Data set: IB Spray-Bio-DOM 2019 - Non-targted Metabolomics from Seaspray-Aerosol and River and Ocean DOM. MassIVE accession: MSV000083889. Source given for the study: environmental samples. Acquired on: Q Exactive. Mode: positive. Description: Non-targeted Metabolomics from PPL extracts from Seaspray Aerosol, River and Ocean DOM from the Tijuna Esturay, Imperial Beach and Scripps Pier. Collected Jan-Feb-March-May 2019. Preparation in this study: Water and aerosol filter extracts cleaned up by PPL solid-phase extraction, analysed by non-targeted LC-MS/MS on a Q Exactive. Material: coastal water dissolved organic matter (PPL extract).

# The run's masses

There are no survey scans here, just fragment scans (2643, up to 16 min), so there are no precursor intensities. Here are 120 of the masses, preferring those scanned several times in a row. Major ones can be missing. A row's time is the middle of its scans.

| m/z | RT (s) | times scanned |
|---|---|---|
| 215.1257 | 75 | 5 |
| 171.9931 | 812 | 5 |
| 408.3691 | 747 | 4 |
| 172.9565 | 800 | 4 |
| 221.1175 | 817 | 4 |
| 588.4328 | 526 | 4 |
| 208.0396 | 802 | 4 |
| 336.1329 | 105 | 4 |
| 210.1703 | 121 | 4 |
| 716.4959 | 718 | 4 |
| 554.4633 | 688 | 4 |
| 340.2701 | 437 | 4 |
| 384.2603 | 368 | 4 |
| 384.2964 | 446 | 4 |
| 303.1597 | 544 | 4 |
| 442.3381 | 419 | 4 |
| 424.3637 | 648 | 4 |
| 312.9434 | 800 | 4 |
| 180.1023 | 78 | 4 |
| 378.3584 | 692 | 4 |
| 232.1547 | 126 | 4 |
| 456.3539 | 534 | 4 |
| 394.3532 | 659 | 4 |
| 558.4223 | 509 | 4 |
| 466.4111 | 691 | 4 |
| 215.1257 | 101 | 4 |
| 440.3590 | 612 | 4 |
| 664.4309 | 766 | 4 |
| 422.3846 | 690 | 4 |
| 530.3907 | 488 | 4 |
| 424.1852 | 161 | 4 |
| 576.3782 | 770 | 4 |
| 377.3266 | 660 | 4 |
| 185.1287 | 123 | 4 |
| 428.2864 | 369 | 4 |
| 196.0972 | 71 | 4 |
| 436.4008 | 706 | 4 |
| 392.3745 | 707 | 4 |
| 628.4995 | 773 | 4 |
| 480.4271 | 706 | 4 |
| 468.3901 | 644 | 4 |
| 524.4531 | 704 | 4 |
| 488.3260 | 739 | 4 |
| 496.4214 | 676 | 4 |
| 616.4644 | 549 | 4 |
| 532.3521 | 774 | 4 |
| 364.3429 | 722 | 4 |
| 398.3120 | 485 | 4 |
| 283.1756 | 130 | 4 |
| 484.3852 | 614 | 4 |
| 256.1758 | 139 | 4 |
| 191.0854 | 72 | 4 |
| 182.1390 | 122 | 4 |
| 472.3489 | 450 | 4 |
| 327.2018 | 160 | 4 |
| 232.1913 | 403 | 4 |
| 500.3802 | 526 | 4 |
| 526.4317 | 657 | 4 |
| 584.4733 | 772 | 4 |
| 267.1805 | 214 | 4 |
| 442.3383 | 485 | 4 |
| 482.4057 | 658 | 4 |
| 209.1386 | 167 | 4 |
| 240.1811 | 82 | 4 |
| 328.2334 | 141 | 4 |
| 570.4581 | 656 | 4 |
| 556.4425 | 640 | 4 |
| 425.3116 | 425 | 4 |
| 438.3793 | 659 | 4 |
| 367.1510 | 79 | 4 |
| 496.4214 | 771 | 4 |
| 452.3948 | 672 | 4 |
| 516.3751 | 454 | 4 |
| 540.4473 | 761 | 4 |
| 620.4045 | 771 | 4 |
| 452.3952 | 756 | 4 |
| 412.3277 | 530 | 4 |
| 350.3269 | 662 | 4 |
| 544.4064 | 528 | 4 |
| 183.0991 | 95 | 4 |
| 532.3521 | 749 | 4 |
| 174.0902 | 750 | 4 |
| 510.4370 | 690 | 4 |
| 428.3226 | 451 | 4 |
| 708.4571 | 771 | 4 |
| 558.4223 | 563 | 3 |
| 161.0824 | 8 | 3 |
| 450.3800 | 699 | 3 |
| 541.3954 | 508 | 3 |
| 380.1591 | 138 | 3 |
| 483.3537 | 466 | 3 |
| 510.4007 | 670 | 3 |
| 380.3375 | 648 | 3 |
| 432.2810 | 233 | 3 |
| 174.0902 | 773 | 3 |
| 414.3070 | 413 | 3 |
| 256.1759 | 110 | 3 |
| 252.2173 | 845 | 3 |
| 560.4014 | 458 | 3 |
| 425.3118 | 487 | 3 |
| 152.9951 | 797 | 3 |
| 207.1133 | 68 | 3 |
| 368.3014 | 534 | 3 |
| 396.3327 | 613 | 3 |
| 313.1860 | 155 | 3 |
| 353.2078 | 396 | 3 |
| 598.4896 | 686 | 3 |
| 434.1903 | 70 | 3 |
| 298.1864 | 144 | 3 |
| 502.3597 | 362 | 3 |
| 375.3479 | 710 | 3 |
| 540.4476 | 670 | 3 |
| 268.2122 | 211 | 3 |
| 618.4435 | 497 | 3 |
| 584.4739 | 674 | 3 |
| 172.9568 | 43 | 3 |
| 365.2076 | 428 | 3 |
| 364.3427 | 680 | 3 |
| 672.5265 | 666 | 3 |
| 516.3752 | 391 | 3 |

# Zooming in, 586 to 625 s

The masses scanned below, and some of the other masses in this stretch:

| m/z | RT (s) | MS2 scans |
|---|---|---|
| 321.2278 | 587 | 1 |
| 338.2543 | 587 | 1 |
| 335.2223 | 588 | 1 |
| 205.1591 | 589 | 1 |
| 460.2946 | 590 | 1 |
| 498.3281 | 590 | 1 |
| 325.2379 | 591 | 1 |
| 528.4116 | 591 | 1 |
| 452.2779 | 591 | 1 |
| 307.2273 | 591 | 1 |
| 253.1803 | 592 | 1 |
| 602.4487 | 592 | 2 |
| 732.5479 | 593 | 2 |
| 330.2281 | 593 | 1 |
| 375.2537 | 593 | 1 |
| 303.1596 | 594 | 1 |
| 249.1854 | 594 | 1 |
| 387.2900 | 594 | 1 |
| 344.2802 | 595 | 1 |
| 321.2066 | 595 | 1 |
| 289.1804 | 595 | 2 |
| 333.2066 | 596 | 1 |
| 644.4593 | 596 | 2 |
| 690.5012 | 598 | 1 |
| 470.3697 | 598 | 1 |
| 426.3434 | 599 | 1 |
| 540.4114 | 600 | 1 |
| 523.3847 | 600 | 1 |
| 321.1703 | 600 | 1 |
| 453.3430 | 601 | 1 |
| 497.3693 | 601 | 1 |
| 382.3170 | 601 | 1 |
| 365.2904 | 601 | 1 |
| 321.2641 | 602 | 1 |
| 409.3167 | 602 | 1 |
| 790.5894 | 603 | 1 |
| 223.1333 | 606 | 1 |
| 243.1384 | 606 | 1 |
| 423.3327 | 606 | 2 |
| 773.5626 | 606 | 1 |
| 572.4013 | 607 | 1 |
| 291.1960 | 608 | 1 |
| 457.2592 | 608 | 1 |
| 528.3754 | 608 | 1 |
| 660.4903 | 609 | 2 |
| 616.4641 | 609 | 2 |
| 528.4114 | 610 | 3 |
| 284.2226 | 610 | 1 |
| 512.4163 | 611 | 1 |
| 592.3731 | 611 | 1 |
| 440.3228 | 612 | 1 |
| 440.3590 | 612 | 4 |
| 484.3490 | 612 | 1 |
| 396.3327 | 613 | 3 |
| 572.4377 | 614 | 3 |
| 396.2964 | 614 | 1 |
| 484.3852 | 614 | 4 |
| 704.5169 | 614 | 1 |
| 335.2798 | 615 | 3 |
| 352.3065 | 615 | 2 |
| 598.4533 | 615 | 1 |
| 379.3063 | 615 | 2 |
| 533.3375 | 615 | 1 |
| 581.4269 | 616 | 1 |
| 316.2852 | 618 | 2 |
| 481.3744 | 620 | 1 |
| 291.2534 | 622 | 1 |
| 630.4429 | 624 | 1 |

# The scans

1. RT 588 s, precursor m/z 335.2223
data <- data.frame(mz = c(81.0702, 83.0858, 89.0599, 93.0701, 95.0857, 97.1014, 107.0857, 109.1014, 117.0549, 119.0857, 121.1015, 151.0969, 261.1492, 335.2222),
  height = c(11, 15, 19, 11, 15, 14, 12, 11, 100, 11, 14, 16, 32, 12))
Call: Ion formula C20H31O4+; adduct and structure open.
Assigned peaks: 81.0702 C6H9+; 83.0858 C6H11+; 93.0701 C7H9+; 95.0857 C7H11+; 97.1014 C7H13+; 107.0857 C8H11+; 109.1014 C8H13+; 117.0549 C5H9O3+; 119.0857 C9H11+; 121.1015 C9H13+; 151.0969 C6H15O4+ (loss of C14H16); 261.1492 C16H21O3+ (loss of C4H10O); 335.2222 C20H31O4+ (precursor)

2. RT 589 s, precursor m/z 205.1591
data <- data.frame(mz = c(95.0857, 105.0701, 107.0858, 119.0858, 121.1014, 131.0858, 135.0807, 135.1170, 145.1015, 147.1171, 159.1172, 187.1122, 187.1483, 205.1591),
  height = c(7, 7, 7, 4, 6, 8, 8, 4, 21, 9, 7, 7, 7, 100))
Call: Ion formula C14H21O+; adduct and structure open.
Assigned peaks: 95.0857 C7H11+ (loss of C7H10O); 105.0701 C8H9+ (loss of C6H12O); 107.0858 C8H11+ (loss of C6H10O); 119.0858 C9H11+ (loss of C5H10O); 121.1014 C9H13+ (loss of C5H8O); 131.0858 C10H11+ (loss of C4H10O); 135.0807 C9H11O+ (loss of C5H10); 135.1170 C10H15+ (loss of C4H6O); 145.1015 C11H13+ (loss of C3H8O); 147.1171 C11H15+ (loss of C3H6O); 159.1172 C12H15+ (loss of C2H6O); 187.1483 C14H19+ (loss of H2O); 205.1591 C14H21O+ (precursor)

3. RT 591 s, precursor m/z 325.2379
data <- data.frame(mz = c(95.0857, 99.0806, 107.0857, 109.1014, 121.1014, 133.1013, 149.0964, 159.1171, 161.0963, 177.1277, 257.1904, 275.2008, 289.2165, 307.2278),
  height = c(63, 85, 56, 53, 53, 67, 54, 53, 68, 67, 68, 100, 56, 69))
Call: C19H33O4+; most likely C19H32O4 as [M+H]+. No structure assigned.
Assigned peaks: 95.0857 C7H11+; 99.0806 C6H11O+; 107.0857 C8H11+; 109.1014 C8H13+; 121.1014 C9H13+; 149.0964 C10H13O+ (loss of C9H20O3); 159.1171 C12H15+; 161.0963 C11H13O+; 177.1277 C12H17O+ (loss of C7H16O3); 257.1904 C18H25O+; 275.2008 C18H27O2+; 289.2165 C19H29O2+ (loss of 2 H2O); 307.2278 C19H31O3+ (loss of H2O)

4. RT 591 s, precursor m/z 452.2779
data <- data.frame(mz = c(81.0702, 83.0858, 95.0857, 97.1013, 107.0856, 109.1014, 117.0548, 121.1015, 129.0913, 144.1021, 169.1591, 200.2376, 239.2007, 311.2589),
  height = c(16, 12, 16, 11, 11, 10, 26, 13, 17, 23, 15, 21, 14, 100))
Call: Level 3: LPE 16:1 | C21H42NO7P | [M+H]+.
Assigned peaks: 81.0702 C6H9+; 83.0858 C6H11+; 95.0857 C7H11+; 97.1013 C7H13+; 107.0856 C8H11+; 109.1014 C8H13+; 117.0548 C5H9O3+; 121.1015 C9H13+; 129.0913 C7H13O2+; 144.1021 C7H14NO2+; 169.1591 C11H21O+; 200.2376 C13H30N+; 239.2007 C15H27O2+; 311.2589 C19H35O3+ (loss of C2H8NO4P)

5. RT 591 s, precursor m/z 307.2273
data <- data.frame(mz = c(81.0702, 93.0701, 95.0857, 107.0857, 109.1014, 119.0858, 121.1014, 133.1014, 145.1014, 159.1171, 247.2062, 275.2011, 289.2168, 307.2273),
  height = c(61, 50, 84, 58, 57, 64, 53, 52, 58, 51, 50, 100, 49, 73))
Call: Elutes with scan 3, and together they fit one molecule, C19H32O4, as [M+H]+ there and [M+H-H2O]+ here. The ion is then C19H31O3+.
Assigned peaks: 81.0702 C6H9+; 93.0701 C7H9+; 95.0857 C7H11+; 107.0857 C8H11+; 109.1014 C8H13+ (loss of C11H18O3); 119.0858 C9H11+ (loss of C10H20O3); 121.1014 C9H13+ (loss of C10H18O3); 145.1014 C11H13+ (loss of C8H18O3); 159.1171 C12H15+ (loss of C7H16O3); 247.2062 C17H27O+ (loss of C2H4O2); 275.2011 C18H27O2+ (loss of CH4O); 289.2168 C19H29O2+ (loss of H2O); 307.2273 C19H31O3+ (precursor)

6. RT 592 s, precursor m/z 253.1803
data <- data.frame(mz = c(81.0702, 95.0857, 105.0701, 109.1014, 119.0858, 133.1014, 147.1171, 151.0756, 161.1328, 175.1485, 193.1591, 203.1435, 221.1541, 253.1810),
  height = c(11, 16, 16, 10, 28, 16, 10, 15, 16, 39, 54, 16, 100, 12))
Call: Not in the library, but it fragments like 3,4-Dimethyl-5-pentyl-2-furanpropanoic acid (CCCCCc1oc(CCC(=O)O)c(C)c1C) offset by +14.0157 = +CH2. That gives C15H24O3 ([M+H]+). Reads as one more CH2 (methylated form or homolog). The link is tentative.
Assigned peaks: 81.0702 C6H9+ (loss of C9H16O3); 95.0857 C7H11+ (loss of C8H14O3); 105.0701 C8H9+ (loss of C7H16O3); 109.1014 C8H13+ (loss of C7H12O3); 119.0858 C9H11+ (loss of C6H14O3); 147.1171 C11H15+ (loss of C4H10O3); 151.0756 C9H11O2+ (loss of C6H14O); 161.1328 C12H17+ (loss of C3H8O3); 175.1485 C13H19+ (loss of C2H6O3); 193.1591 C13H21O+ (loss of C2H4O2); 203.1435 C14H19O+; 221.1541 C14H21O2+ (loss of CH4O); 253.1810 C15H25O3+ (precursor)

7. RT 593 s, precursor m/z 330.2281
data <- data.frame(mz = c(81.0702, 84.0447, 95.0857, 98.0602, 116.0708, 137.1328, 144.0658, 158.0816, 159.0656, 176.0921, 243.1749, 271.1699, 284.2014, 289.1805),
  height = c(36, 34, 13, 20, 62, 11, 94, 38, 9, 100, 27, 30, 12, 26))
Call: C17H32NO5+; most likely C17H31NO5 as [M+H]+. No structure assigned. Likely class: Carboxylic acids and derivatives.
Assigned peaks: 81.0702 C6H9+; 84.0447 C4H6NO+; 95.0857 C7H11+; 98.0602 C5H8NO+; 116.0708 C5H10NO2+; 137.1328 C10H17+ (loss of C7H15NO5); 144.0658 C6H10NO3+ (loss of C11H22O2); 158.0816 C7H12NO3+ (loss of C10H20O2); 159.0656 C7H11O4+ (loss of C10H21NO); 176.0921 C7H14NO4+ (loss of C10H18O)
Chance of each structure for C17H31NO5 [M+H]+: 14% CCCCCCCCCC(=O)NC(CCC(=O)OC)C(=O)OC (in silico); 86% something else

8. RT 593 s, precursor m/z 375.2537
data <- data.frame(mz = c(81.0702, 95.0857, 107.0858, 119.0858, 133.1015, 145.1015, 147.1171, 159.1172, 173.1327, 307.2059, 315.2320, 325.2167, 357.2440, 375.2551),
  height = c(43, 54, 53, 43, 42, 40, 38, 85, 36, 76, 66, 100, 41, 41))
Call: Ion formula C23H35O4+; adduct and structure open.
Assigned peaks: 81.0702 C6H9+; 95.0857 C7H11+; 107.0858 C8H11+; 119.0858 C9H11+; 145.1015 C11H13+; 147.1171 C11H15+; 159.1172 C12H15+; 173.1327 C13H17+; 307.2059 C22H27O+; 315.2320 C21H31O2+ (loss of C2H4O2); 325.2167 C22H29O2+; 357.2440 C23H33O3+ (loss of H2O); 375.2551 C23H35O4+ (precursor)

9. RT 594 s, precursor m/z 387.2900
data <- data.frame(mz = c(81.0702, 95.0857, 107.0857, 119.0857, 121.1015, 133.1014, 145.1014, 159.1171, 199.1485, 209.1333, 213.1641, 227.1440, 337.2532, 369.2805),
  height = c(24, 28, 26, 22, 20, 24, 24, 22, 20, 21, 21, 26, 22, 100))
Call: Ion formula C25H39O3+; adduct and structure open. Likely class: Steroids and steroid derivatives.
Assigned peaks: 81.0702 C6H9+; 95.0857 C7H11+; 107.0857 C8H11+; 119.0857 C9H11+; 121.1015 C9H13+; 145.1014 C11H13+; 159.1171 C12H15+; 199.1485 C15H19+ (loss of C10H20O3); 209.1333 C16H17+; 213.1641 C16H21+ (loss of C9H18O3); 227.1440 C16H19O+ (loss of C9H20O2); 337.2532 C24H33O+; 369.2805 C25H37O2+ (loss of H2O)

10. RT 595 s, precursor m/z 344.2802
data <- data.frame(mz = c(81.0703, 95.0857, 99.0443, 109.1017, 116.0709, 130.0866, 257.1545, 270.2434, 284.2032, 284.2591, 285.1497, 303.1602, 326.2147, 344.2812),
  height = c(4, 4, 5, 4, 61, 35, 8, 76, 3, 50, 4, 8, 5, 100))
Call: Ion formula C19H38NO4+; adduct and structure open.
Assigned peaks: 81.0703 C6H9+; 95.0857 C7H11+; 99.0443 C5H7O2+; 109.1017 C8H13+; 116.0709 C5H10NO2+; 130.0866 C6H12NO2+; 270.2434 C16H32NO2+ (loss of C3H6O2); 284.2591 C17H34NO2+ (loss of C2H4O2); 344.2812 C19H38NO4+ (precursor)

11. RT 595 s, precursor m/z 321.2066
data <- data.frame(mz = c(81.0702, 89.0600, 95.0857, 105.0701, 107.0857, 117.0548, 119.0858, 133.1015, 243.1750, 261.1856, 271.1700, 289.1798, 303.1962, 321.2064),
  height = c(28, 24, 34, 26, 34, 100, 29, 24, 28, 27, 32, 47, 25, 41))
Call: Ion formula C19H29O4+; adduct and structure open.
Assigned peaks: 81.0702 C6H9+; 95.0857 C7H11+; 105.0701 C8H9+; 107.0857 C8H11+; 117.0548 C5H9O3+; 119.0858 C9H11+; 243.1750 C17H23O+ (loss of C2H6O3); 261.1856 C17H25O2+ (loss of C2H4O2); 271.1700 C18H23O2+; 289.1798 C18H25O3+ (loss of CH4O); 303.1962 C19H27O3+ (loss of H2O); 321.2064 C19H29O4+ (precursor)

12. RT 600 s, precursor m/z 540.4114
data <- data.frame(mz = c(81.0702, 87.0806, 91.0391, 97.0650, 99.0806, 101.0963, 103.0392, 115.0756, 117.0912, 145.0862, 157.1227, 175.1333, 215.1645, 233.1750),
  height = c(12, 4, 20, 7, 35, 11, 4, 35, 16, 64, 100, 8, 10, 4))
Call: C27H58NO9+; most likely C27H54O9 as [M+NH4]+. No structure assigned.
Assigned peaks: 81.0702 C6H9+; 91.0391 C3H7O3+; 97.0650 C6H9O+; 99.0806 C6H11O+; 101.0963 C6H13O+; 103.0392 C4H7O3+; 115.0756 C6H11O2+; 117.0912 C6H13O2+; 145.0862 C7H13O3+; 157.1227 C9H17O2+; 175.1333 C9H19O3+; 215.1645 C12H23O3+
Chance of each structure for C27H54O9 [M+NH4]+: 10% C=CCOCC(C)OCC(C)OCC(C)OCC(C)OCC(C)OCC(C)OCC(C)OCC(C)O (in silico); 8% CCC(C)(C)C(=O)OCCCOCCCOCCCOCCCOCCCOCCCOCCCO; 82% something else

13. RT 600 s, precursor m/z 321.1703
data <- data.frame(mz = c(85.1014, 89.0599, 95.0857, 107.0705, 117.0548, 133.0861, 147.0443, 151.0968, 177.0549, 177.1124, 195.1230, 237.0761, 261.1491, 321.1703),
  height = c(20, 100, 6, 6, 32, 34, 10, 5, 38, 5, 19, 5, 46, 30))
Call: Best ion formula, uncertain: C18H25O5+.
Assigned peaks: 85.1014 C6H13+; 95.0857 C7H11+; 107.0705 C4H11O3+; 117.0548 C5H9O3+; 147.0443 C9H7O2+ (loss of C9H18O3); 151.0968 C6H15O4+ (loss of C12H10O); 177.0549 C10H9O3+ (loss of C8H16O2); 195.1230 C8H19O5+ (loss of C10H6); 237.0761 C12H13O5+ (loss of C6H12); 261.1491 C16H21O3+ (loss of C2H4O2); 321.1703 C18H25O5+ (precursor)

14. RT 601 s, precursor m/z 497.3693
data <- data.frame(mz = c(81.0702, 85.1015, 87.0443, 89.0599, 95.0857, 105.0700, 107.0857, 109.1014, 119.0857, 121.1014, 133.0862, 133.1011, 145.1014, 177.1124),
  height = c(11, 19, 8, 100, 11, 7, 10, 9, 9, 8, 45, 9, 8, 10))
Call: Tentatively CCCCCCCCCOCCOCCOCCOCCOCCOCCOCCOCCO or a related isomer (C25H52O9, [M+H]+).
Assigned peaks: 81.0702 C6H9+; 85.1015 C6H13+; 87.0443 C4H7O2+; 89.0599 C4H9O2+; 95.0857 C7H11+; 105.0700 C8H9+; 107.0857 C8H11+; 109.1014 C8H13+; 119.0857 C9H11+; 121.1014 C9H13+; 145.1014 C11H13+; 177.1124 C8H17O4+
Chance of each structure for C25H52O9 [M+H]+: 26% CCCCCCCCCOCCOCCOCCOCCOCCOCCOCCOCCO; 74% something else

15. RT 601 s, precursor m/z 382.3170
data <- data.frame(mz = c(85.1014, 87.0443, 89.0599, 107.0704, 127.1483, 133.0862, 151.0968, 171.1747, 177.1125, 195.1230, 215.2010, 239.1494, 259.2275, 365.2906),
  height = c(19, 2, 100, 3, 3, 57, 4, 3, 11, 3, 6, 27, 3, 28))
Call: C19H44NO6+; most likely C19H40O6 as [M+NH4]+. No structure assigned. Likely class: Organooxygen compounds.
Assigned peaks: 85.1014 C6H13+; 89.0599 C4H9O2+; 151.0968 C6H15O4+; 177.1125 C8H17O4+; 239.1494 C10H23O6+ (loss of C9H21N); 365.2906 C19H41O6+ (loss of NH3)

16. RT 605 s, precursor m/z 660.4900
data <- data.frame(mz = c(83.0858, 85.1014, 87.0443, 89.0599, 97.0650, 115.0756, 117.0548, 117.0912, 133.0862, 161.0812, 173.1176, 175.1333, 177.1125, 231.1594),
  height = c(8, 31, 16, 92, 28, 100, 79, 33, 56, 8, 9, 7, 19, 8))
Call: C32H70NO12+; most likely C32H66O12 as [M+NH4]+. No structure assigned.
Assigned peaks: 83.0858 C6H11+; 85.1014 C6H13+; 87.0443 C4H7O2+; 89.0599 C4H9O2+; 97.0650 C6H9O+; 115.0756 C6H11O2+; 117.0548 C5H9O3+; 117.0912 C6H13O2+; 161.0812 C7H13O4+; 173.1176 C9H17O3+; 175.1333 C9H19O3+; 177.1125 C8H17O4+; 231.1594 C12H23O4+

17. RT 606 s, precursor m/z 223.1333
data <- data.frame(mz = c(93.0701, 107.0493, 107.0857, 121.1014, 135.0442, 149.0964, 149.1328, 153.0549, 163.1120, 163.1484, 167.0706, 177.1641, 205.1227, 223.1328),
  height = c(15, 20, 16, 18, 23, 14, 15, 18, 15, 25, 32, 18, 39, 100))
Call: C13H19O3+; most likely C13H18O3 as [M+H]+. No structure assigned.
Assigned peaks: 93.0701 C7H9+ (loss of C6H10O3); 107.0493 C7H7O+ (loss of C6H12O2); 107.0857 C8H11+ (loss of C5H8O3); 121.1014 C9H13+ (loss of C4H6O3); 135.0442 C8H7O2+ (loss of C5H12O); 149.0964 C10H13O+ (loss of C3H6O2); 149.1328 C11H17+ (loss of C2H2O3); 153.0549 C8H9O3+ (loss of C5H10); 163.1120 C11H15O+ (loss of C2H4O2); 167.0706 C9H11O3+ (loss of C4H8); 205.1227 C13H17O2+ (loss of H2O); 223.1328 C13H19O3+ (precursor)

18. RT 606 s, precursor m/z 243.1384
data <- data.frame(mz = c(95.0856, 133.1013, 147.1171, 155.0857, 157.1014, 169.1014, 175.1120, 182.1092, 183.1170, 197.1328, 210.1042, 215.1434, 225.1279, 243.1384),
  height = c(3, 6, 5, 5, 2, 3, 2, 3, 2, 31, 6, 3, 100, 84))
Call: Ion formula C16H19O2+; adduct and structure open. May be an in-source fragment.
Assigned peaks: 147.1171 C11H15+ (loss of C5H4O2); 155.0857 C12H11+ (loss of C4H8O2); 197.1328 C15H17+ (loss of CH2O2); 225.1279 C16H17O+ (loss of H2O); 243.1384 C16H19O2+ (precursor)

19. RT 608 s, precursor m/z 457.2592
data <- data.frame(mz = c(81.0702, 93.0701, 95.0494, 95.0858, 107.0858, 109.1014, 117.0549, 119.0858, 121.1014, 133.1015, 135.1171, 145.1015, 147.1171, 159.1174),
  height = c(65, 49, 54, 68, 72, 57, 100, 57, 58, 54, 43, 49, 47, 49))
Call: Best ion formula, uncertain: C27H37O6+.
Assigned peaks: 81.0702 C6H9+; 93.0701 C7H9+; 95.0494 C6H7O+; 95.0858 C7H11+; 107.0858 C8H11+; 109.1014 C8H13+; 117.0549 C5H9O3+; 119.0858 C9H11+; 121.1014 C9H13+; 135.1171 C10H15+; 145.1015 C11H13+; 147.1171 C11H15+; 159.1174 C12H15+

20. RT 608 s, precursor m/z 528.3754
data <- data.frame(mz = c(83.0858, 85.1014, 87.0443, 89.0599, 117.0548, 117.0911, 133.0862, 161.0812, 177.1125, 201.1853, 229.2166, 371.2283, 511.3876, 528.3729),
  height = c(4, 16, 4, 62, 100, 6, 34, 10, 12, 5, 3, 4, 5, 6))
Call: C25H54NO10+; most likely C25H50O10 as [M+NH4]+. No structure assigned.
Assigned peaks: 85.1014 C6H13+; 89.0599 C4H9O2+; 117.0548 C5H9O3+; 117.0911 C6H13O2+; 161.0812 C7H13O4+; 177.1125 C8H17O4+; 201.1853 C12H25O2+; 528.3729 C25H54NO10+ (precursor)
Chance of each structure for C25H50O10 [M+NH4]+: 8% CCCCCCCCOCCOCCOCCOCCOCCOCCOCCOCC(=O)OC; 6% CCCCCCCCOCCOCCOCCOCCOCCOCCOCCOCCC(=O)O; 3% CCCCCCCCCCOCCOCCOCCOCCOCCOCCOCCOC(=O)O (in silico); 83% something else

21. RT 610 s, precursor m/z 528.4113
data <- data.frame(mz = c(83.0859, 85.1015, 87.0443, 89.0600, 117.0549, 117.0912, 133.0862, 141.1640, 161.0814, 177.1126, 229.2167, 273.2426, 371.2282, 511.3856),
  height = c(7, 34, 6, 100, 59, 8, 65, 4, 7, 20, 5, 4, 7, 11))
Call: C26H58NO9+; most likely C26H54O9 as [M+NH4]+. No structure assigned. Likely class: Organooxygen compounds.
Assigned peaks: 83.0859 C6H11+; 85.1015 C6H13+; 87.0443 C4H7O2+; 89.0600 C4H9O2+; 117.0549 C5H9O3+; 117.0912 C6H13O2+; 141.1640 C10H21+; 161.0814 C7H13O4+; 177.1126 C8H17O4+; 229.2167 C14H29O2+; 273.2426 C16H33O3+; 371.2282 C16H35O9+ (loss of C10H23N); 511.3856 C26H55O9+ (loss of NH3)
Chance of each structure for C26H54O9 [M+NH4]+: 46% CCCCCCCCCCOCCOCCOCCOCCOCCOCCOCCOCCO; 5% CC(C)CCCCCCCOCCOCCOCCOCCOCCOCCOCCOCCO; 49% something else

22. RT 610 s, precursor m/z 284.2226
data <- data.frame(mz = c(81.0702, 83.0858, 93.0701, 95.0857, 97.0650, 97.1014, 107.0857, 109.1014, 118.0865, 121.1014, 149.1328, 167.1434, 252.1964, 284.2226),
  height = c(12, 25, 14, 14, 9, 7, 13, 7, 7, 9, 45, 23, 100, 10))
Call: C16H30NO3+; most likely C16H29NO3 as [M+H]+. No structure assigned.
Assigned peaks: 81.0702 C6H9+; 83.0858 C6H11+; 93.0701 C7H9+ (loss of C9H21NO3); 95.0857 C7H11+ (loss of C9H19NO3); 97.0650 C6H9O+ (loss of C10H21NO2); 97.1014 C7H13+ (loss of C9H17NO3); 107.0857 C8H11+ (loss of C8H19NO3); 109.1014 C8H13+ (loss of C8H17NO3); 118.0865 C5H12NO2+ (loss of C11H18O); 121.1014 C9H13+ (loss of C7H17NO3); 149.1328 C11H17+ (loss of C5H13NO3); 167.1434 C11H19O+ (loss of C5H11NO2); 252.1964 C15H26NO2+ (loss of CH4O); 284.2226 C16H30NO3+ (precursor)

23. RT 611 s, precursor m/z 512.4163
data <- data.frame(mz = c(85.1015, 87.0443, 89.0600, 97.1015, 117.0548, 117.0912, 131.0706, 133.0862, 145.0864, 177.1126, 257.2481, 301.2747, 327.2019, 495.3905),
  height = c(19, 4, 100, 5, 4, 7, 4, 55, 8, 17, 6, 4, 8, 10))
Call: Tentatively Dodecylheptaglycol, CCCCCCCCCCCCOCCOCCOCCOCCOCCOCCOCCO or a related isomer (C26H54O8, [M+NH4]+). Likely class: Organooxygen compounds.
Assigned peaks: 85.1015 C6H13+; 87.0443 C4H7O2+; 89.0600 C4H9O2+; 97.1015 C7H13+; 117.0548 C5H9O3+; 117.0912 C6H13O2+; 131.0706 C6H11O3+; 145.0864 C7H13O3+; 177.1126 C8H17O4+; 257.2481 C16H33O2+; 327.2019 C14H31O8+ (loss of C12H27N); 495.3905 C26H55O8+ (loss of NH3)

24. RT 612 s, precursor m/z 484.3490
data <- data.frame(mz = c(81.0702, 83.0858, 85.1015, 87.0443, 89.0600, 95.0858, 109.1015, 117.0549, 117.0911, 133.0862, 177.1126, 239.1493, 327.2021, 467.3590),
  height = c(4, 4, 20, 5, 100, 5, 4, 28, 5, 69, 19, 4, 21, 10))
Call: C23H50NO9+; most likely C23H46O9 as [M+NH4]+. No structure assigned. Likely class: Carboxylic acids and derivatives.
Assigned peaks: 81.0702 C6H9+; 83.0858 C6H11+; 85.1015 C6H13+; 87.0443 C4H7O2+; 89.0600 C4H9O2+; 95.0858 C7H11+; 109.1015 C8H13+; 117.0549 C5H9O3+; 117.0911 C6H13O2+; 177.1126 C8H17O4+; 239.1493 C10H23O6+; 327.2021 C14H31O8+ (loss of C9H19NO)
Chance of each structure for C23H46O9 [M+NH4]+: 9% CCCCCCCCOCCOCCOCCOCCOCCOCCOCC(=O)OC; 4% CCCCCCCCOCCOCCOCCOCCOCCOCCOCCC(=O)O; 87% something else

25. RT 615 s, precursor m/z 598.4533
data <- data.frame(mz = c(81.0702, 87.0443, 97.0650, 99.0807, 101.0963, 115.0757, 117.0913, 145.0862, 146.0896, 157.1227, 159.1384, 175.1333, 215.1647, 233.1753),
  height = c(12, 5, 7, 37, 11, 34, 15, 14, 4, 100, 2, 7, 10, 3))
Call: C30H64NO10+; most likely C30H60O10 as [M+NH4]+. No structure assigned. Likely class: Organooxygen compounds.
Assigned peaks: 81.0702 C6H9+; 87.0443 C4H7O2+; 97.0650 C6H9O+; 99.0807 C6H11O+; 101.0963 C6H13O+; 115.0757 C6H11O2+; 117.0913 C6H13O2+; 145.0862 C7H13O3+; 157.1227 C9H17O2+; 175.1333 C9H19O3+; 215.1647 C12H23O3+
Chance of each structure for C30H60O10 [M+NH4]+: 16% C=CCOCC(C)OCC(C)OCC(C)OCC(C)OCC(C)OCC(C)OCC(C)OCC(C)OCC(C)O (in silico); 4% C=CCOC(C)COC(C)COC(C)COC(C)COC(C)COC(C)COC(C)COC(C)COC(C)CO (in silico); 3% 1,5,9,13,17,21,25,29,33,37-decaoxacyclotetracontane, C1COCCCOCCCOCCCOCCCOCCCOCCCOCCCOCCCOCCCOC1; 77% something else

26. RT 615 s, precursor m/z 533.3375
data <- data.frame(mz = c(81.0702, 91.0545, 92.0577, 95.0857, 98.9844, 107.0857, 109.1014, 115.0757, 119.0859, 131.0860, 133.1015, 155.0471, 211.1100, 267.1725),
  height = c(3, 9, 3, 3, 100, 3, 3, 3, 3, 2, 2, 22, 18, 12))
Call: Ion formula C24H55O8P2+; adduct and structure open.
Assigned peaks: 91.0545 C7H7+; 98.9844 H4O4P+; 155.0471 C4H12O4P+; 211.1100 C8H20O4P+; 267.1725 C12H28O4P+

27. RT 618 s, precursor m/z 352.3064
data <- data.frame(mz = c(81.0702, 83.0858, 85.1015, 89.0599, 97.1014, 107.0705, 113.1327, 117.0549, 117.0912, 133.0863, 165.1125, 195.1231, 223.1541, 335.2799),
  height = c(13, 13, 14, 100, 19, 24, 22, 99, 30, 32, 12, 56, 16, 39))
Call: C18H42NO5+; most likely C18H38O5 as [M+NH4]+. No structure assigned.
Assigned peaks: 81.0702 C6H9+; 83.0858 C6H11+; 85.1015 C6H13+; 97.1014 C7H13+; 107.0705 C4H11O3+; 113.1327 C8H17+; 117.0549 C5H9O3+; 117.0912 C6H13O2+; 165.1125 C7H17O4+ (loss of C11H25NO); 195.1231 C8H19O5+ (loss of C10H23N); 223.1541 C10H23O5+ (loss of C8H19N); 335.2799 C18H39O5+ (loss of NH3)

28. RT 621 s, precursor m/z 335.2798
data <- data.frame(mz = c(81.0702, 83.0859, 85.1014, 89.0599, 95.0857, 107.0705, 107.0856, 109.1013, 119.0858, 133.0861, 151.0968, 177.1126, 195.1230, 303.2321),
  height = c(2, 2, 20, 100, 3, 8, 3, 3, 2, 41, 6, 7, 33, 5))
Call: Elutes with scan 27, and together they fit one molecule, C18H38O5, as [M+NH4]+ there and [M+H]+ here. That would make the ion C18H39O5+.
Assigned peaks: 85.1014 C6H13+; 107.0705 C4H11O3+; 151.0968 C6H15O4+ (loss of C12H24O); 195.1230 C8H19O5+ (loss of C10H20)

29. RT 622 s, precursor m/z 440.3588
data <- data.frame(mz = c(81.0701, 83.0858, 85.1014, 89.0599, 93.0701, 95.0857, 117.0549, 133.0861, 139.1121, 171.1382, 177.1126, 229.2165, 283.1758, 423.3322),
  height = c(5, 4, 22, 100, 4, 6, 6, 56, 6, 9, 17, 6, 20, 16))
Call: C22H50NO7+; most likely C22H46O7 as [M+NH4]+. No structure assigned.
Assigned peaks: 81.0701 C6H9+; 83.0858 C6H11+; 85.1014 C6H13+; 89.0599 C4H9O2+; 93.0701 C7H9+; 95.0857 C7H11+; 117.0549 C5H9O3+; 139.1121 C9H15O+; 171.1382 C10H19O2+; 177.1126 C8H17O4+; 229.2165 C14H29O2+; 283.1758 C12H27O7+ (loss of C10H23N); 423.3322 C22H47O7+ (loss of NH3)
Chance of each structure for C22H46O7 [M+NH4]+: 44% CCCCCCCCCCOCCOCCOCCOCCOCCOCCO; 5% CC(C)CCCCCCCOCCOCCOCCOCCOCCOCCO; 51% something else

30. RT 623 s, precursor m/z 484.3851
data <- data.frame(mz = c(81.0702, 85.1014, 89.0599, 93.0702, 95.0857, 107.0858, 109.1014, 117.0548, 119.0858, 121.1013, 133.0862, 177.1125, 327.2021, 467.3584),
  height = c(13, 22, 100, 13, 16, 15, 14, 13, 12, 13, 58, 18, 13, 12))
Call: C24H54NO8+; most likely C24H50O8 as [M+NH4]+. No structure assigned. Likely class: Organooxygen compounds.
Assigned peaks: 81.0702 C6H9+; 85.1014 C6H13+; 89.0599 C4H9O2+; 93.0702 C7H9+; 95.0857 C7H11+; 107.0858 C8H11+; 109.1014 C8H13+; 117.0548 C5H9O3+; 119.0858 C9H11+; 121.1013 C9H13+; 177.1125 C8H17O4+; 327.2021 C14H31O8+ (loss of C10H23N); 467.3584 C24H51O8+ (loss of NH3)
Chance of each structure for C24H50O8 [M+NH4]+: 50% CCCCCCCCCCOCCOCCOCCOCCOCCOCCOCCO; 50% something else

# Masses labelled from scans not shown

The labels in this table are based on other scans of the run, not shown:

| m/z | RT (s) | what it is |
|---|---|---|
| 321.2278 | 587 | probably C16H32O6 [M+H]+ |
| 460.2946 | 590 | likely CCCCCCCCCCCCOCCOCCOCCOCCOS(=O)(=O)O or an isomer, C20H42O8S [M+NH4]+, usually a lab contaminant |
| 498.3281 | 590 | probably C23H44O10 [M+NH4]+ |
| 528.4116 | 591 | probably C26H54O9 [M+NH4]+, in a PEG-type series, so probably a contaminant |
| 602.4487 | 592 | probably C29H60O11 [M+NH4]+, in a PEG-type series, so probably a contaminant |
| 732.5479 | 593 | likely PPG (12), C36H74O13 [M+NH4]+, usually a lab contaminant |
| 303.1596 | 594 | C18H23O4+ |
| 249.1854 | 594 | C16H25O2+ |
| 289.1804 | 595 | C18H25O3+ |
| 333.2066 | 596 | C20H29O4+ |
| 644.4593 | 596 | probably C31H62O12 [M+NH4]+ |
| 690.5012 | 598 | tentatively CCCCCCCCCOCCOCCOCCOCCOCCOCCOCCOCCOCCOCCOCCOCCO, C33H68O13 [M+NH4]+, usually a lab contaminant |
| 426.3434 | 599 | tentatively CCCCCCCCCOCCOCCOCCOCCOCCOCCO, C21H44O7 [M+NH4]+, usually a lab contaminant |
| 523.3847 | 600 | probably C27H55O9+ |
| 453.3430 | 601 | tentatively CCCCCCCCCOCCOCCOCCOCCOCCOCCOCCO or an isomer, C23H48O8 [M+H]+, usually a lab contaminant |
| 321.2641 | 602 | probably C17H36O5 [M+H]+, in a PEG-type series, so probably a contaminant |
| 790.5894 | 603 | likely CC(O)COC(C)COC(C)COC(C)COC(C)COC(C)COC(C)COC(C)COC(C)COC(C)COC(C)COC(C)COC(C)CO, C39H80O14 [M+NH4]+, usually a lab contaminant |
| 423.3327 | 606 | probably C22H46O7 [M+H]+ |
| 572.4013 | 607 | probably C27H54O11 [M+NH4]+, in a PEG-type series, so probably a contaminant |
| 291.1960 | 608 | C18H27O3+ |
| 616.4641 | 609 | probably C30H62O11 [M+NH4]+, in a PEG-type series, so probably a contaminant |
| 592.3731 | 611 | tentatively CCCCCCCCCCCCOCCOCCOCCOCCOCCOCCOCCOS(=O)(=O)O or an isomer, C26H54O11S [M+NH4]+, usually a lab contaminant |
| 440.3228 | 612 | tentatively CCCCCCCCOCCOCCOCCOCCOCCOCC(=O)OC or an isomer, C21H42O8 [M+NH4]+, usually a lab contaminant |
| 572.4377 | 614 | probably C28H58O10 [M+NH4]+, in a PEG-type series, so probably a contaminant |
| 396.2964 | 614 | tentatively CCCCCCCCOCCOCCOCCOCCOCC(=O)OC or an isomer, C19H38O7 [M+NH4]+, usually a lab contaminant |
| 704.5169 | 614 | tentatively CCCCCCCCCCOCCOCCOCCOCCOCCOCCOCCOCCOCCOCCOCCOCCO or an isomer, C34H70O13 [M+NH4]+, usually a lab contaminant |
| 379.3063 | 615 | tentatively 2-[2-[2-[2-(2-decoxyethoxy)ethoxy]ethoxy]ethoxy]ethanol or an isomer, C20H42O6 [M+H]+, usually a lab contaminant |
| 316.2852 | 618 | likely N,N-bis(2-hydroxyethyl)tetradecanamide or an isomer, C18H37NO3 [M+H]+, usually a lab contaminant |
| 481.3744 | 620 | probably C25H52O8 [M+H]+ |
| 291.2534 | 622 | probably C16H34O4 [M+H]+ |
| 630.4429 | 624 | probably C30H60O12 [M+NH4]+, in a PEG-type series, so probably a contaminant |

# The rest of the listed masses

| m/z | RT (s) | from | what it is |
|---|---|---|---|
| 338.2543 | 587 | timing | probably [M+NH4]+ of the molecule that gives 321.2278 (C16H32O6) |
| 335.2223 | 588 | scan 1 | C20H31O4+ |
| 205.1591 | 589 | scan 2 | C14H21O+ |
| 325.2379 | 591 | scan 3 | probably C19H32O4 [M+H]+ |
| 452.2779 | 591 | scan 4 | LPE 16:1, C21H42NO7P [M+H]+ |
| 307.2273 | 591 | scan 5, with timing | probably [M+H-H2O]+ of the molecule that gives 325.2379 (C19H32O4) |
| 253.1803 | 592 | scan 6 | probably C15H24O3 [M+H]+ |
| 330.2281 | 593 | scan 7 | probably C17H31NO5 [M+H]+ |
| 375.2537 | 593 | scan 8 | C23H35O4+ |
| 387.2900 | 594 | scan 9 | C25H39O3+ |
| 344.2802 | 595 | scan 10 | C19H38NO4+ |
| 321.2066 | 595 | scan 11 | C19H29O4+ |
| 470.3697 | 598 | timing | probably [M+NH4]+ of the molecule that gives 453.3430 (tentatively CCCCCCCCCOCCOCCOCCOCCOCCOCCOCCO or an isomer), usually a lab contaminant |
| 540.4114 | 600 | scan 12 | probably C27H54O9 [M+NH4]+ |
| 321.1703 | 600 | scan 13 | tentatively C18H25O5+ |
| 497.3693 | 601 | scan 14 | tentatively CCCCCCCCCOCCOCCOCCOCCOCCOCCOCCOCCO or an isomer, C25H52O9 [M+H]+, usually a lab contaminant |
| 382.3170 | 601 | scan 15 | probably C19H40O6 [M+NH4]+, in a PEG-type series, so probably a contaminant |
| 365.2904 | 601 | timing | probably [M+H]+ of the molecule that gives 382.3170 (C19H40O6), in a PEG-type series, so probably a contaminant |
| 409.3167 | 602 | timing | probably [M+H]+ of the molecule that gives 426.3434 (tentatively CCCCCCCCCOCCOCCOCCOCCOCCOCCO), usually a lab contaminant |
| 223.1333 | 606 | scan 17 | probably C13H18O3 [M+H]+ |
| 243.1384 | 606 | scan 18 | C16H19O2+ |
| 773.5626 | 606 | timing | probably [M+H]+ of the molecule that gives 790.5894 (C39H80O14), usually a lab contaminant |
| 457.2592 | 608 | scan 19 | tentatively C27H37O6+ |
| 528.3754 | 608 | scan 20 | probably C25H50O10 [M+NH4]+, in a PEG-type series, so probably a contaminant |
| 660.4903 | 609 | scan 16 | probably C32H66O12 [M+NH4]+, in a PEG-type series, so probably a contaminant |
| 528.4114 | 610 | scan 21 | probably C26H54O9 [M+NH4]+, in a PEG-type series, so probably a contaminant |
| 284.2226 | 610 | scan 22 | probably C16H29NO3 [M+H]+ |
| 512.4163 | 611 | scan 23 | tentatively Dodecylheptaglycol or an isomer, C26H54O8 [M+NH4]+, usually a lab contaminant |
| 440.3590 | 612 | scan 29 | probably C22H46O7 [M+NH4]+, in a PEG-type series, so probably a contaminant |
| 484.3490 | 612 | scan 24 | probably C23H46O9 [M+NH4]+, in a PEG-type series, so probably a contaminant |
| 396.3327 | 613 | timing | probably [M+NH4]+ of the molecule that gives 379.3063 (C20H42O6), usually a lab contaminant |
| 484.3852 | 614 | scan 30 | probably C24H50O8 [M+NH4]+, in a PEG-type series, so probably a contaminant |
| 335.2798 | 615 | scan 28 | probably C18H38O5 [M+H]+ |
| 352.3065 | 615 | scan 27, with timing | probably [M+NH4]+ of the molecule that gives 335.2798 (C18H38O5) |
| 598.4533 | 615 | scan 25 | probably C30H60O10 [M+NH4]+ |
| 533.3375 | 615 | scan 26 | C24H55O8P2+ |
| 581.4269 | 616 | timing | probably [M+H]+ of the molecule that gives 598.4533 (C30H60O10) |

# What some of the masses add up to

- At 587 s, 2 masses probably come from one molecule, C16H32O6: 321.2278 [M+H]+ and 338.2543 [M+NH4]+.
- At 591 s, 2 masses probably come from one molecule, C19H32O4: 325.2379 [M+H]+ and 307.2273 [M+H-H2O]+.
- At 599 s, 2 masses probably come from one molecule, tentatively CCCCCCCCCOCCOCCOCCOCCOCCOCCO (C21H44O7), usually a lab contaminant: 426.3434 [M+NH4]+ and 409.3167 [M+H]+.
- At 601 s, 2 masses probably come from one molecule, tentatively CCCCCCCCCOCCOCCOCCOCCOCCOCCOCCO or an isomer (C23H48O8), usually a lab contaminant: 453.3430 [M+H]+ and 470.3697 [M+NH4]+.
- At 601 s, 2 masses probably come from one molecule, C19H40O6, in a PEG-type series, so probably a contaminant: 382.3170 [M+NH4]+ and 365.2904 [M+H]+.
- At 603 s, 2 masses probably come from one molecule, likely CC(O)COC(C)COC(C)COC(C)COC(C)COC(C)COC(C)COC(C)COC(C)COC(C)COC(C)COC(C)COC(C)CO (C39H80O14), usually a lab contaminant: 790.5894 [M+NH4]+ and 773.5626 [M+H]+.
- At 615 s, 2 masses probably come from one molecule, C18H38O5: 335.2798 [M+H]+ and 352.3065 [M+NH4]+.
- At 615 s, 2 masses probably come from one molecule, C30H60O10: 598.4533 [M+NH4]+ and 581.4269 [M+H]+.
- At 615 s, 2 masses probably come from one molecule, tentatively 2-[2-[2-[2-(2-decoxyethoxy)ethoxy]ethoxy]ethoxy]ethanol or an isomer (C20H42O6), usually a lab contaminant: 379.3063 [M+H]+ and 396.3327 [M+NH4]+.